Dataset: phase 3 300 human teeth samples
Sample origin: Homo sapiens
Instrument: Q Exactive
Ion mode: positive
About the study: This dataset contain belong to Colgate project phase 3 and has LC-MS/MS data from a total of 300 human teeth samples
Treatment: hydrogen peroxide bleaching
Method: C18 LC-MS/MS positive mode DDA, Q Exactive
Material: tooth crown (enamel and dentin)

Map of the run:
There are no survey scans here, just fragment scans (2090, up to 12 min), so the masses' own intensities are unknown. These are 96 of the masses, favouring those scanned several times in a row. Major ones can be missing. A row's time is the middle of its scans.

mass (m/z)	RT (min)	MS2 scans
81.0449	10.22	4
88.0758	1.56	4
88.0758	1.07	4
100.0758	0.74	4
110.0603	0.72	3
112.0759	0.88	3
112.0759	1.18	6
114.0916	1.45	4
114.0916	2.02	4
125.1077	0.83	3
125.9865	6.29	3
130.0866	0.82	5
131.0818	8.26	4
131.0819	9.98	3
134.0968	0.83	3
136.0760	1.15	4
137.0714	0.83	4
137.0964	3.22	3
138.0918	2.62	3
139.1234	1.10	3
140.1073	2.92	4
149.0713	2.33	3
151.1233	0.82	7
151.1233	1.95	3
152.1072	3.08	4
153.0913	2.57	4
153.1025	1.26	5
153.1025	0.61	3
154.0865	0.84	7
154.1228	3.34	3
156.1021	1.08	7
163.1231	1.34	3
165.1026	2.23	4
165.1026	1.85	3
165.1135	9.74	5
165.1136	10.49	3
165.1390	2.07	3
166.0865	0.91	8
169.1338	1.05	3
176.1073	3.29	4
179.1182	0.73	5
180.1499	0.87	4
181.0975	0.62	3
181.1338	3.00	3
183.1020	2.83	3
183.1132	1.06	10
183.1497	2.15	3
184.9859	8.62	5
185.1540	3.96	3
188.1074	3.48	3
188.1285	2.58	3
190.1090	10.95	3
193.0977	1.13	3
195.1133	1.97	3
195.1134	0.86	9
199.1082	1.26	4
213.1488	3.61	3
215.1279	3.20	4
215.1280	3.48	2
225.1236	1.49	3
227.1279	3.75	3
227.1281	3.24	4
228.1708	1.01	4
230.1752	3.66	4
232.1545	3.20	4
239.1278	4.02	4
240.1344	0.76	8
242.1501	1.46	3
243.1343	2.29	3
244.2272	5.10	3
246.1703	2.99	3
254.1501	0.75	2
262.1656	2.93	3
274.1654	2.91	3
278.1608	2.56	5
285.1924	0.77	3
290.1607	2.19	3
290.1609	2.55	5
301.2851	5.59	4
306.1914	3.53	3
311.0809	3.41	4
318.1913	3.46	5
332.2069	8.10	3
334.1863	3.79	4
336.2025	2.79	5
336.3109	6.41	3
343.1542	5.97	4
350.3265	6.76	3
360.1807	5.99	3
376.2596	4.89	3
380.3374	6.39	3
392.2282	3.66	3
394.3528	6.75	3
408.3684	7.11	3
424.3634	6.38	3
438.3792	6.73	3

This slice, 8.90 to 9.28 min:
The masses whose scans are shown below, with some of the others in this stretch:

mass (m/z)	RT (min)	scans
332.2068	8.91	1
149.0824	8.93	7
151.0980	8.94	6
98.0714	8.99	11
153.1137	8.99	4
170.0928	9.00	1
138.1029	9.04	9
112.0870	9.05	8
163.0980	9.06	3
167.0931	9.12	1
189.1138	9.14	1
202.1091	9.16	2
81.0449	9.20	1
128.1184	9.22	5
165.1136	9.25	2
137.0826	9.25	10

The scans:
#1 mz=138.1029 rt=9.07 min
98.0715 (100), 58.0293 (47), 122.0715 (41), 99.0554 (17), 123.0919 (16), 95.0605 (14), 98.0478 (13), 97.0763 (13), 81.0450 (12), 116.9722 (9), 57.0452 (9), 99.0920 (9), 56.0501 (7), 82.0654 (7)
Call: Composition C7H12N3+; not identified further. Estimated probability 0.99.
Peak assignments:
m/z 122.0715 C6H8N3+
m/z 99.0920 C5H11N2+
m/z 98.0715 C4H8N3+
m/z 97.0763 C5H9N2+
m/z 95.0605 C5H7N2+
m/z 82.0654 C5H8N+
m/z 81.0450 C4H5N2+
m/z 57.0452 C2H5N2+
m/z 56.0501 C3H6N+

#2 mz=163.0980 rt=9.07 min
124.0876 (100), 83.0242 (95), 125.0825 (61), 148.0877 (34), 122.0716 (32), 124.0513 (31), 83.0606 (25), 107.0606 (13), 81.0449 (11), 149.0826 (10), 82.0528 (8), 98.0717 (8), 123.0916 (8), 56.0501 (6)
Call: Composition C8H11N4+; not identified further. Estimated probability 0.98.
Peak assignments:
m/z 149.0826 C7H9N4+
m/z 125.0825 C5H9N4+
m/z 124.0876 C6H10N3+
m/z 123.0916 C7H11N2+
m/z 122.0716 C6H8N3+
m/z 107.0606 C6H7N2+
m/z 98.0717 C4H8N3+
m/z 83.0606 C4H7N2+
m/z 81.0449 C4H5N2+
m/z 56.0501 C3H6N+

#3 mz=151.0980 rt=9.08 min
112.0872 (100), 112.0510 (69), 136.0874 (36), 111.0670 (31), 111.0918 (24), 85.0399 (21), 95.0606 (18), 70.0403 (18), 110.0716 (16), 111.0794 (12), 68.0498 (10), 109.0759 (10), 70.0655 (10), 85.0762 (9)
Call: Composition C7H11N4+; not identified further. Estimated probability 0.98.
Peak assignments:
m/z 112.0872 C5H10N3+
m/z 111.0918 C6H11N2+
m/z 111.0670 C4H7N4+
m/z 110.0716 C5H8N3+
m/z 109.0759 C6H9N2+
m/z 95.0606 C5H7N2+
m/z 85.0762 C4H9N2+
m/z 70.0655 C4H8N+
m/z 68.0498 C4H6N+

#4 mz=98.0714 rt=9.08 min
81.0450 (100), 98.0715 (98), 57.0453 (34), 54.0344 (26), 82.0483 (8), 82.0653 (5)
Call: Composition C4H8N3+; not identified further. Estimated probability 1.00.
Peak assignments:
m/z 98.0715 C4H8N3+ (precursor)
m/z 81.0450 C4H5N2+
m/z 57.0453 C2H5N2+
m/z 54.0344 C3H4N+

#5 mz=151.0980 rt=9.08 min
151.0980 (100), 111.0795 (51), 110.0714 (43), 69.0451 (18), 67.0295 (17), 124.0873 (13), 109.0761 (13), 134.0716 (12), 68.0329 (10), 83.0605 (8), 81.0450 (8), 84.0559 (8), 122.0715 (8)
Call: Composition C7H11N4+; not identified further. Estimated probability 1.00.
Peak assignments:
m/z 151.0980 C7H11N4+ (precursor)
m/z 134.0716 C7H8N3+
m/z 124.0873 C6H10N3+
m/z 122.0715 C6H8N3+
m/z 110.0714 C5H8N3+
m/z 109.0761 C6H9N2+
m/z 84.0559 C3H6N3+
m/z 83.0605 C4H7N2+
m/z 81.0450 C4H5N2+
m/z 69.0451 C3H5N2+
m/z 67.0295 C3H3N2+

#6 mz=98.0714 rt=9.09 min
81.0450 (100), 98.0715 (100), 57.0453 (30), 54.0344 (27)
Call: Composition C4H8N3+; not identified further. Estimated probability 1.00.
Peak assignments:
m/z 98.0715 C4H8N3+ (precursor)
m/z 81.0450 C4H5N2+
m/z 57.0453 C2H5N2+
m/z 54.0344 C3H4N+

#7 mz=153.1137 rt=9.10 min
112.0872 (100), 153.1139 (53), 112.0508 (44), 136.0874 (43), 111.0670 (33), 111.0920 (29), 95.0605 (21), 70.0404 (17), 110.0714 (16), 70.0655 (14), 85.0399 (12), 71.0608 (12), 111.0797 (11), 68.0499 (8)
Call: Composition C7H13N4+; not identified further. Estimated probability 0.99.
Peak assignments:
m/z 153.1139 C7H13N4+ (precursor)
m/z 136.0874 C7H10N3+
m/z 112.0872 C5H10N3+
m/z 111.0920 C6H11N2+
m/z 111.0670 C4H7N4+
m/z 110.0714 C5H8N3+
m/z 95.0605 C5H7N2+
m/z 71.0608 C3H7N2+
m/z 70.0655 C4H8N+
m/z 68.0499 C4H6N+

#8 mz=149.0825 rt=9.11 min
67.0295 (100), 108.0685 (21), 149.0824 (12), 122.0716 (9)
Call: Composition C7H9N4+; not identified further. Estimated probability 1.00.
Peak assignments:
m/z 149.0824 C7H9N4+ (precursor)
m/z 122.0716 C6H8N3+
m/z 108.0685 C6H8N2+•
m/z 67.0295 C3H3N2+

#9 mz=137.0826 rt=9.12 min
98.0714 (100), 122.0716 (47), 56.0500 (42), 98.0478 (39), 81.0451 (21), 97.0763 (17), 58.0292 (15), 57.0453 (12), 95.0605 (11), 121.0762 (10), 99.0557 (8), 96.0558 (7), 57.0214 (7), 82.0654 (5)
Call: Composition C6H9N4+; not identified further. Estimated probability 0.99.
Peak assignments:
m/z 98.0714 C4H8N3+
m/z 97.0763 C5H9N2+
m/z 96.0558 C4H6N3+
m/z 95.0605 C5H7N2+
m/z 82.0654 C5H8N+
m/z 81.0451 C4H5N2+
m/z 57.0453 C2H5N2+
m/z 56.0500 C3H6N+

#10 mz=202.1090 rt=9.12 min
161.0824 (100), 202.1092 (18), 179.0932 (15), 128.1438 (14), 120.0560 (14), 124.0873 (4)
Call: Composition C10H12N5+; not identified further. Estimated probability 0.96.
Peak assignments:
m/z 202.1092 C10H12N5+ (precursor)
m/z 161.0824 C8H9N4+
m/z 124.0873 C6H10N3+
m/z 120.0560 C6H6N3+

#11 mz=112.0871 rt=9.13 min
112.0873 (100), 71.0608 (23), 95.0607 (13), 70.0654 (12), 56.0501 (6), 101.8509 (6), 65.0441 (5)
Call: Composition C5H10N3+; not identified further. Estimated probability 1.00.
Peak assignments:
m/z 112.0873 C5H10N3+ (precursor)
m/z 95.0607 C5H7N2+
m/z 71.0608 C3H7N2+
m/z 70.0654 C4H8N+
m/z 56.0501 C3H6N+

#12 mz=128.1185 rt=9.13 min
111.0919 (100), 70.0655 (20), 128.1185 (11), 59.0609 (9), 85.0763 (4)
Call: Composition C6H14N3+; not identified further. Estimated probability 1.00.
Structure candidates for C6H13N3 [M+H]+, most likely first:
(2-methyl-1,4,5,6-tetrahydropyrimidin-6-yl)methanamine, CC1=NCCC(CN)N1, p=0.12
3-(3-aminopropylamino)propanenitrile, N#CCCNCCCN, p=0.06
not listed, p=0.82
Peak assignments:
m/z 128.1185 C6H14N3+ (precursor)
m/z 111.0919 C6H11N2+
m/z 85.0763 C4H9N2+
m/z 70.0655 C4H8N+
m/z 59.0609 C2H7N2+

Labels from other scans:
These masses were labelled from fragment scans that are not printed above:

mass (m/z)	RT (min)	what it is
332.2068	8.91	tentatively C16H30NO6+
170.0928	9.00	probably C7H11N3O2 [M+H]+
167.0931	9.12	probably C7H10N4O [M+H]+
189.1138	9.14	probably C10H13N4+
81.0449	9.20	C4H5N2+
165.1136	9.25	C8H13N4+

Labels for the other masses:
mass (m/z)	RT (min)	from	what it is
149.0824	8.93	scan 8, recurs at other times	C7H9N4+ (perhaps background, or a peak's tail)
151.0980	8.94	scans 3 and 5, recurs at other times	C7H11N4+ (perhaps background, or a peak's tail)
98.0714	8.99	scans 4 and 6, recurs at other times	C4H8N3+ (perhaps background, or a peak's tail)
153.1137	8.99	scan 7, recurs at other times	C7H13N4+ (perhaps background, or a peak's tail)
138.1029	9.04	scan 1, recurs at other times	C7H12N3+ (perhaps background, or a peak's tail)
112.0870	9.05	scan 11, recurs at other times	C5H10N3+ (perhaps background, or a peak's tail)
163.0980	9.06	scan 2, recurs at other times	C8H11N4+ (perhaps background, or a peak's tail)
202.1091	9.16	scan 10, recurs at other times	C10H12N5+ (perhaps background, or a peak's tail)
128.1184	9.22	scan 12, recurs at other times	C6H14N3+ (perhaps background, or a peak's tail)
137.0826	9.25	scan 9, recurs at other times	C6H9N4+ (perhaps background, or a peak's tail)